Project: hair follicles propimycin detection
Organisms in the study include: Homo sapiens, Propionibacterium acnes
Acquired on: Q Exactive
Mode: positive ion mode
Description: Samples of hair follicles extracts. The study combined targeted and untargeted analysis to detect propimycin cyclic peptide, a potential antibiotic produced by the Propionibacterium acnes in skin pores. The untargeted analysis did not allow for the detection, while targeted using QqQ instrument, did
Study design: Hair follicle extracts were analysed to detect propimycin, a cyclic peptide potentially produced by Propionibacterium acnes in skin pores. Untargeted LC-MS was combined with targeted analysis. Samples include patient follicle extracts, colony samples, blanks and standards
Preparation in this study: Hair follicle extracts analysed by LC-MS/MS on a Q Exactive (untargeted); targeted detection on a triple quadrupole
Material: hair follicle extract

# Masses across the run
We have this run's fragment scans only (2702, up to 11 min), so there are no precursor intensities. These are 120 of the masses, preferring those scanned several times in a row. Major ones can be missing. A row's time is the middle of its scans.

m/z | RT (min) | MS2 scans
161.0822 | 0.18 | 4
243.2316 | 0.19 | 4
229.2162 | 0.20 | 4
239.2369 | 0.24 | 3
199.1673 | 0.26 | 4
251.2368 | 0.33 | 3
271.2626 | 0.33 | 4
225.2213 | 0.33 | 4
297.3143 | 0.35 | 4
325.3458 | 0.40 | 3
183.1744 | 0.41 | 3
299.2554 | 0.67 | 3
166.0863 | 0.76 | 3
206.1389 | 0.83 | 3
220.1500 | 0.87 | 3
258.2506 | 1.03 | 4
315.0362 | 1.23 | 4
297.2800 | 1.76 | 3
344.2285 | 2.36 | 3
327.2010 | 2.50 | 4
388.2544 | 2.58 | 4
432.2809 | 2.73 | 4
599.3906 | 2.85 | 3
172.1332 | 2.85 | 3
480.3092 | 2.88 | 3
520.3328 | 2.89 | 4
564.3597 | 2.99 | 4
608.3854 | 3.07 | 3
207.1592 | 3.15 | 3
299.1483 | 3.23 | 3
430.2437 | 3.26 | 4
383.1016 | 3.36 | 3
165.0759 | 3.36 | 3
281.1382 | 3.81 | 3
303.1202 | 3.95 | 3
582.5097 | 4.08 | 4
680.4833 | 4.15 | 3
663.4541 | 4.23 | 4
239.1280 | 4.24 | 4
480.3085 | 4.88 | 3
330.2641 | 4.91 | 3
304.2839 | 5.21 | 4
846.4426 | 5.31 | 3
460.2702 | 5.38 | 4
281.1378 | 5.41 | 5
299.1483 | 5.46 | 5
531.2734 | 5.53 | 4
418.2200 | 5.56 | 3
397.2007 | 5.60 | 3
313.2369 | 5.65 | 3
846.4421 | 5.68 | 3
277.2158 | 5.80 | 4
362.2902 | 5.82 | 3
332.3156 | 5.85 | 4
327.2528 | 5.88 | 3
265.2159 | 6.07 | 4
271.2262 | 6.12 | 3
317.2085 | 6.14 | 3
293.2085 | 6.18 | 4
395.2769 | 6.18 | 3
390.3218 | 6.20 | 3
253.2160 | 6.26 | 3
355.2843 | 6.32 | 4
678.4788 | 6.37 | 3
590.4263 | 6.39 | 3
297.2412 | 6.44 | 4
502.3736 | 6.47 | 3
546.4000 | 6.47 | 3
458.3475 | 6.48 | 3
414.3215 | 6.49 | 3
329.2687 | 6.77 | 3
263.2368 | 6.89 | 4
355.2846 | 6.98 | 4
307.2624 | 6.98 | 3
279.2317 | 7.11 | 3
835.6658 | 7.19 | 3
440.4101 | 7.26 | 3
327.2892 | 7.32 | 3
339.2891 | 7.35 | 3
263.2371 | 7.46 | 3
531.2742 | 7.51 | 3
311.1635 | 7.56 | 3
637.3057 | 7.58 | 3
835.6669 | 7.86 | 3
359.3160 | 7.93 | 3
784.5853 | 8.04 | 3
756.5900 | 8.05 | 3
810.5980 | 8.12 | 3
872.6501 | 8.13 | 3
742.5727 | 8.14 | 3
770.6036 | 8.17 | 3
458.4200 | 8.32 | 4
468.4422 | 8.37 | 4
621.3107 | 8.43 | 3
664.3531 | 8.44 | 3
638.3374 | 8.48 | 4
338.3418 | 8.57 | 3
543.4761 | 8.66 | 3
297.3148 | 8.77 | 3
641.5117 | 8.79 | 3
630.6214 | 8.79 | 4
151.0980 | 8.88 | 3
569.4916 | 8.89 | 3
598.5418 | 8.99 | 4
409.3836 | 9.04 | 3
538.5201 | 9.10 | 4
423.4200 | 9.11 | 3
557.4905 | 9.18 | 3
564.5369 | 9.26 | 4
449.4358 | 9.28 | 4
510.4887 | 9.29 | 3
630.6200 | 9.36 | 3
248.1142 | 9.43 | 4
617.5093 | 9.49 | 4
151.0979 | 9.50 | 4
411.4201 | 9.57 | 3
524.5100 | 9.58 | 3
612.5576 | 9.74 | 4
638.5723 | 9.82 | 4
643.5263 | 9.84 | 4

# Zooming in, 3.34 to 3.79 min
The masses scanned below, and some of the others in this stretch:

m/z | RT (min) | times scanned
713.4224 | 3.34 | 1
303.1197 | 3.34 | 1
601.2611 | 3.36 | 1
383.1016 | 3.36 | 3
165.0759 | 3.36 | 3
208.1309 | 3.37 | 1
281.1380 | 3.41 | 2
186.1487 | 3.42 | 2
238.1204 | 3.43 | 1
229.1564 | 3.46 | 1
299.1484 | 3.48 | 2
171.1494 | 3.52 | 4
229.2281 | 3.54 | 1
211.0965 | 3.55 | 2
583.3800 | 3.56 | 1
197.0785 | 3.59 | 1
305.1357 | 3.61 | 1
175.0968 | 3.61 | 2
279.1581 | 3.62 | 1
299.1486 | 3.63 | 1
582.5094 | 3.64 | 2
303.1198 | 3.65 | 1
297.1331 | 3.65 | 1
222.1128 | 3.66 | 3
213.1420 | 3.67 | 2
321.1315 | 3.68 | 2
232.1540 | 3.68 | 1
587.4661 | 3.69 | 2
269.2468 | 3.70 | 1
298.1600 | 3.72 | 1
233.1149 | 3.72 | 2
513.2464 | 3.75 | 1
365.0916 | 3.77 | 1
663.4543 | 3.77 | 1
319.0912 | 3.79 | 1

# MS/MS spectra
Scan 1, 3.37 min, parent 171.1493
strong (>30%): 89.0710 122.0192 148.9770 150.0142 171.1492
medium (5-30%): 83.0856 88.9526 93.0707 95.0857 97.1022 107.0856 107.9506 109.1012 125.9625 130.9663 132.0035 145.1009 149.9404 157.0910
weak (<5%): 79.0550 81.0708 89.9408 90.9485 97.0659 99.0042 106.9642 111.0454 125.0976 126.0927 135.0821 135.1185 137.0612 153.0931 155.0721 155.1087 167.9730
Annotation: Ion formula probably C9H19N2O+. This spectrum alone may not be enough to confirm it. Some main peaks are unassigned, so the spectrum may be mixed.

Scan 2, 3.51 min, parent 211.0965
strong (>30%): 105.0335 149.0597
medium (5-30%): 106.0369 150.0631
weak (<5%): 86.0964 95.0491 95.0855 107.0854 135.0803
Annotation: Likely 2-(2-Hydroxyethoxy)ethyl benzoate, O=C(OCCOCCO)c1ccccc1 (C11H14O4, [M+H]+). Estimated probability 0.75. Class: Benzene and substituted derivatives.
Structure candidates for C11H14O4 [M+H]+, most likely first: 75% 2-(2-Hydroxyethoxy)ethyl benzoate, O=C(OCCOCCO)c1ccccc1; 25% something else
Annotated peaks: 105.0335 C7H5O+ benzoyl; 135.0803 C9H11O+ (loss of C2H4O3); 149.0597 C9H9O2+ (*CCOC(=O)c1ccccc1)

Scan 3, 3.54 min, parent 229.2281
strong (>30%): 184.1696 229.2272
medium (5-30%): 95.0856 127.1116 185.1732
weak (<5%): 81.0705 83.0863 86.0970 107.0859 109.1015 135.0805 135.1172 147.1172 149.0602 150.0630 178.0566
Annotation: Likely N-[3-(dimethylamino)propyl]octanamide, CCCCCCCC(=O)NCCCN(C)C (C13H28N2O, [M+H]+). Estimated probability 0.77. Class: Fatty Acyls.
Structure candidates for C13H28N2O [M+H]+, most likely first: 77% N-[3-(dimethylamino)propyl]octanamide, CCCCCCCC(=O)NCCCN(C)C; 23% something else
Annotated peaks: 95.0856 C7H11+; 127.1116 C8H15O+ (*C(=O)CCCCCCC); 184.1696 C11H22NO+ (loss of C2H7N); 229.2272 C13H29N2O+ (precursor)

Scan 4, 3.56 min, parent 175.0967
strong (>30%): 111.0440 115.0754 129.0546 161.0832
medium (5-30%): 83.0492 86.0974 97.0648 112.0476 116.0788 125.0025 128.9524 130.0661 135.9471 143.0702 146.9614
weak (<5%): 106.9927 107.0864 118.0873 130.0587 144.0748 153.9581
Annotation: Likely Dimethyl adipate, COC(=O)CCCCC(=O)OC (C8H14O4, [M+H]+). Estimated probability 0.76. Class: Fatty Acyls.
Structure candidates for C8H14O4 [M+H]+, most likely first: 76% Dimethyl adipate, COC(=O)CCCCC(=O)OC; 24% something else
Annotated peaks: 83.0492 C5H7O+ (loss of C3H8O3); 97.0648 C6H9O+ (loss of C2H6O3); 111.0440 C6H7O2+; 115.0754 C6H11O2+ (*CCCCC(=O)OC); 129.0546 C6H9O3+ (loss of C2H6O); 143.0702 C7H11O3+ (loss of CH4O)

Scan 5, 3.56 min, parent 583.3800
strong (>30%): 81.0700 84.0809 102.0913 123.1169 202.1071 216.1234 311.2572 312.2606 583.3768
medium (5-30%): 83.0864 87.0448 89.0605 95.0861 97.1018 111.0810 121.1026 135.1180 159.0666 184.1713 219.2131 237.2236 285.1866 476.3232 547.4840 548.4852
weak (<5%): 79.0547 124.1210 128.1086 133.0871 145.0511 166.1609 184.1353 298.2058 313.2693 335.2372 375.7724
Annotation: Small ions: 111.0810 C7H11O+, 97.1018 C7H13+, 95.0861 C7H11+, 89.0605 C4H9O2+, 87.0448 C4H7O2+, 84.0809 C5H10N+, 83.0864 C6H11+, 81.0700 C6H9+. Often a marker: 89.0605 (polyethylene glycol unit), 84.0809 (lysine or pipecolate immonium); isomers are possible.

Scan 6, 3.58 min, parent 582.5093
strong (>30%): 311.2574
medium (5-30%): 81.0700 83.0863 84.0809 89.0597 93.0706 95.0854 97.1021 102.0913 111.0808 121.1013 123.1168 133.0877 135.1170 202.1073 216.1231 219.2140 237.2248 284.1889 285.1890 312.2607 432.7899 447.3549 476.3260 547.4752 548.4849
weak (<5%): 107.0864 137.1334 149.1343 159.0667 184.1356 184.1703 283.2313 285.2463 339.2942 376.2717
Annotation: The ion is C35H68NO5+. Estimated probability 1.00. Class: Glycerolipids.
Annotated peaks: 81.0700 C6H9+; 83.0863 C6H11+; 93.0706 C7H9+; 95.0854 C7H11+; 97.1021 C7H13+; 111.0808 C7H11O+; 184.1703 C11H22NO+; 202.1073 C9H16NO4+; 216.1231 C10H18NO4+; 311.2574 C19H35O3+; 547.4752 C35H63O4+ (loss of H2O + NH3)

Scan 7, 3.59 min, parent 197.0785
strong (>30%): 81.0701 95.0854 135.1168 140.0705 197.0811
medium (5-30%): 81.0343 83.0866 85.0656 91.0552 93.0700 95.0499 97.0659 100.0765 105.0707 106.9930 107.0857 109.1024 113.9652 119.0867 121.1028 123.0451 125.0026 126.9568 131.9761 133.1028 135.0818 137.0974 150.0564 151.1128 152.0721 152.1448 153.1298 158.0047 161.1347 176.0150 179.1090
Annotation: Comes out with scan 4, and the two masses fit one molecule, C8H14O4, as [M+H]+ there and [M+Na]+ here. Without that clue: Small ions: 95.0854 C7H11+, 85.0656 C5H9O+, 81.0701 C6H9+.

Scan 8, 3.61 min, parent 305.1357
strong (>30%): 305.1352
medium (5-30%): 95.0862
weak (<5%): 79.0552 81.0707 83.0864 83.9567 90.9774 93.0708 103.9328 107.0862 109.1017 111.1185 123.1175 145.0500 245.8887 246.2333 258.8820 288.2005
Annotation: Ion formula probably C15H22NaO5+. Estimated probability 0.75.
Annotated peaks: 79.0552 C6H7+; 81.0707 C6H9+; 83.0864 C6H11+; 93.0708 C7H9+; 95.0862 C7H11+; 107.0862 C8H11+; 109.1017 C8H13+; 145.0500 C6H9O4+; 305.1352 C15H22NaO5+ (precursor)

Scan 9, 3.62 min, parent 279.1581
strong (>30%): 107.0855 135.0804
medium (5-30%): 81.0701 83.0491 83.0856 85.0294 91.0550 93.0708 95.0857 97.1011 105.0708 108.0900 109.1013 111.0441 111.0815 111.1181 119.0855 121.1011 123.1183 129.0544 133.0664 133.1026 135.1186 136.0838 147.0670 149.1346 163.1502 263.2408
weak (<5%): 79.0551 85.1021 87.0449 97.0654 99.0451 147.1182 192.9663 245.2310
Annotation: C16H23O4+; most likely C16H22O4 as [M+H]+. No structure assigned. Estimated probability 0.77.
Annotated peaks: 79.0551 C6H7+; 81.0701 C6H9+; 83.0491 C5H7O+; 83.0856 C6H11+; 85.0294 C4H5O2+; 85.1021 C6H13+; 87.0449 C4H7O2+; 91.0550 C7H7+; 93.0708 C7H9+; 95.0857 C7H11+; 97.1011 C7H13+; 105.0708 C8H9+; 107.0855 C8H11+; 109.1013 C8H13+; 111.0441 C6H7O2+; 119.0855 C9H11+; 129.0544 C6H9O3+; 135.0804 C9H11O+

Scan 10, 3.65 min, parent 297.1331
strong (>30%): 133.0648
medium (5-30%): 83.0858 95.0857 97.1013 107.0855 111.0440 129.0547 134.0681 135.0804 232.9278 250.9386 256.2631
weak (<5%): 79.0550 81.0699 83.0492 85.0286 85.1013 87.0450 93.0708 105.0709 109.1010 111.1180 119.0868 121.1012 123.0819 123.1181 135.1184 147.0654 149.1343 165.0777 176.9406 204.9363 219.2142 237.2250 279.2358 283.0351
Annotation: Ion formula probably C15H21O6+. Estimated probability 0.66.
Annotated peaks: 81.0699 C6H9+; 83.0492 C5H7O+; 83.0858 C6H11+; 85.0286 C4H5O2+; 95.0857 C7H11+; 97.1013 C7H13+; 107.0855 C8H11+; 111.0440 C6H7O2+; 129.0547 C6H9O3+; 133.0648 C9H9O+; 135.0804 C9H11O+; 147.0654 C6H11O4+

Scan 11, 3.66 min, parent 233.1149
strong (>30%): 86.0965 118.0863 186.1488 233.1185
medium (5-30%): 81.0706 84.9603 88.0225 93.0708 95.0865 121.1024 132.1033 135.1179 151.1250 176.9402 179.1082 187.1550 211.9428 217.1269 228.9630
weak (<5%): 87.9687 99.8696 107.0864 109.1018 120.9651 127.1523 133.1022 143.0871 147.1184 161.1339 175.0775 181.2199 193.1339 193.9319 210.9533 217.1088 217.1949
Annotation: Small ions: 118.0863 C5H12NO2+, 93.0708 C7H9+, 86.0965 C5H12N+, 81.0706 C6H9+. Often a marker: 86.0965 (leucine or isoleucine immonium); isomers are possible.

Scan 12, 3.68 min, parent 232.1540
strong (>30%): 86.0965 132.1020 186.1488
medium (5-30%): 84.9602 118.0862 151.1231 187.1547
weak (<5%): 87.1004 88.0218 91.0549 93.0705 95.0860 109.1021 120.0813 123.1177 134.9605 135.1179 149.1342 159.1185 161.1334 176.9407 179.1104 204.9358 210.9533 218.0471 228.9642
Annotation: The ion is C11H22NO4+. Estimated probability 1.00. Class: Carboxylic acids and derivatives.
Annotated peaks: 86.0965 C5H12N+; 95.0860 C7H11+; 118.0862 C5H12NO2+; 132.1020 C6H14NO2+; 186.1488 C10H20NO2+ (loss of CH2O2)

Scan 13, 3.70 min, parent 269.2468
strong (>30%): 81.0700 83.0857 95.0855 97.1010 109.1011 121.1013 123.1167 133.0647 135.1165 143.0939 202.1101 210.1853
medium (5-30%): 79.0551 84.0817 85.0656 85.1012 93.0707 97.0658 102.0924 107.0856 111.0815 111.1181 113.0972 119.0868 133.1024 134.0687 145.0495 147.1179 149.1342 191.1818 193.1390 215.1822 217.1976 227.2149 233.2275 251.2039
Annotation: Small ions: 109.1011 C8H13+, 97.1010 C7H13+, 95.0855 C7H11+, 85.1012 C6H13+, 85.0656 C5H9O+, 83.0857 C6H11+, 81.0700 C6H9+.

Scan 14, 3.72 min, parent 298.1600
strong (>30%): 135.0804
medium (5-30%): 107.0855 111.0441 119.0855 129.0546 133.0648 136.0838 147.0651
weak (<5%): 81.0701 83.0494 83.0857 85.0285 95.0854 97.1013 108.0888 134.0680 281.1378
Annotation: Small ions: 119.0855 C9H11+, 107.0855 C8H11+.

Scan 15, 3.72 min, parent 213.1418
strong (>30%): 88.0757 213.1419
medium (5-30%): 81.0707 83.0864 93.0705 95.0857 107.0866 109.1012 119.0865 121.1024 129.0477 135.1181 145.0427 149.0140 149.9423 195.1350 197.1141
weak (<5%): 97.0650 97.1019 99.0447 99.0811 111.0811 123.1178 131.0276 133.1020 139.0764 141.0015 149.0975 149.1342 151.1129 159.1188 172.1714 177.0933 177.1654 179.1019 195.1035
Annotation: Small ions: 109.1012 C8H13+, 97.1019 C7H13+, 95.0857 C7H11+, 93.0705 C7H9+, 83.0864 C6H11+, 81.0707 C6H9+.

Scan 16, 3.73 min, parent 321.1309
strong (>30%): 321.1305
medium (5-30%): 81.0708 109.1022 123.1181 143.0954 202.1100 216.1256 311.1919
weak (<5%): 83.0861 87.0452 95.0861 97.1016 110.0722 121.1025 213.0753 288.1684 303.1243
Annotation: Ion formula probably C15H22NaO6+. Another ion of the same compound would help confirm this.

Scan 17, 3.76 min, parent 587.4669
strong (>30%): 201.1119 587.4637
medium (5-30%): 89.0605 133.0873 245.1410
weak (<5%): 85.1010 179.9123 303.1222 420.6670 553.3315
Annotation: Ion formula probably C35H64NaO5+.
Annotated peaks: 85.1010 C6H13+; 201.1119 C10H17O4+; 587.4637 C35H64NaO5+ (precursor)

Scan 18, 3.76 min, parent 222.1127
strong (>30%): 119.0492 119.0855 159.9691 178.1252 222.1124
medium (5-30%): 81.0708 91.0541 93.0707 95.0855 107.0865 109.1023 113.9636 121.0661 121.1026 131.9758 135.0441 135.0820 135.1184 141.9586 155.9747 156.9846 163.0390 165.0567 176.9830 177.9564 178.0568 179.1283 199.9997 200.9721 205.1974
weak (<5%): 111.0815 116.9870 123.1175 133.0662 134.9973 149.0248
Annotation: Ion formula probably C12H16NO3+.

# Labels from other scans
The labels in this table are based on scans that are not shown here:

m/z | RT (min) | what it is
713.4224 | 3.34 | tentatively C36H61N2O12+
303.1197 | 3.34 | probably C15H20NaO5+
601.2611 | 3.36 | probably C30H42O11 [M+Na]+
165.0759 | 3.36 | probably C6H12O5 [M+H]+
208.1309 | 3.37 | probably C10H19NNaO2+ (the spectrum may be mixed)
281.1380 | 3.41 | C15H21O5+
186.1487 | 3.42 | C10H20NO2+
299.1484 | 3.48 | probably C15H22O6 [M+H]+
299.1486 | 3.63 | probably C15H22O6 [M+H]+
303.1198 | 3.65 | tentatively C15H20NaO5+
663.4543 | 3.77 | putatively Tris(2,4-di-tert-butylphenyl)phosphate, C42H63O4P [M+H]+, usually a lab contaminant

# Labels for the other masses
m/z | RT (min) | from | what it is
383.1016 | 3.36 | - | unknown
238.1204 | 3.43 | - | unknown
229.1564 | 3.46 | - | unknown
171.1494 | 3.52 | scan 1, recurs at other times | tentatively C9H19N2O+ (the spectrum may be mixed) (perhaps background, or a peak's tail)
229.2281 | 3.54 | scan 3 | likely N-[3-(dimethylamino)propyl]octanamide, C13H28N2O [M+H]+, usually a lab contaminant
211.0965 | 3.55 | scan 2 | likely 2-(2-Hydroxyethoxy)ethyl benzoate, C11H14O4 [M+H]+, usually a lab contaminant
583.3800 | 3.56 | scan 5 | unknown
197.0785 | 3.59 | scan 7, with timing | probably [M+Na]+ of the molecule that gives 175.0968 (likely Dimethyl adipate), usually a lab contaminant
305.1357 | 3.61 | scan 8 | tentatively C15H22NaO5+
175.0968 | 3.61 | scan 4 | likely Dimethyl adipate, C8H14O4 [M+H]+, usually a lab contaminant
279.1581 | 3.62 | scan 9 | probably C16H22O4 [M+H]+
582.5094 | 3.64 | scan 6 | C35H68NO5+
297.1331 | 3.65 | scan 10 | tentatively C15H21O6+
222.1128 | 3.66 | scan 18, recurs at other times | tentatively C12H16NO3+ (perhaps background, or a peak's tail)
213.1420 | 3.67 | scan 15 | unknown
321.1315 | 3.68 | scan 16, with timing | probably [M+Na]+ of the molecule that gives 299.1486 (C15H22O6)
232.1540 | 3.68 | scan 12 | C11H22NO4+
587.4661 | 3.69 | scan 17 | tentatively C35H64NaO5+
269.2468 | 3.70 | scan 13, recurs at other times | unknown (perhaps background, or a peak's tail)
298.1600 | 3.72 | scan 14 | unknown
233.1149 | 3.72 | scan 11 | unknown
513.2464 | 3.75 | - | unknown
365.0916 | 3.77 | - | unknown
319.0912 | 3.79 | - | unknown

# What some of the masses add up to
- At 3.61 min, 2 masses probably come from one molecule, likely Dimethyl adipate (C8H14O4), usually a lab contaminant: 175.0968 [M+H]+ and 197.0785 [M+Na]+.
- At 3.63 min, 2 masses probably come from one molecule, C15H22O6: 299.1486 [M+H]+ and 321.1315 [M+Na]+.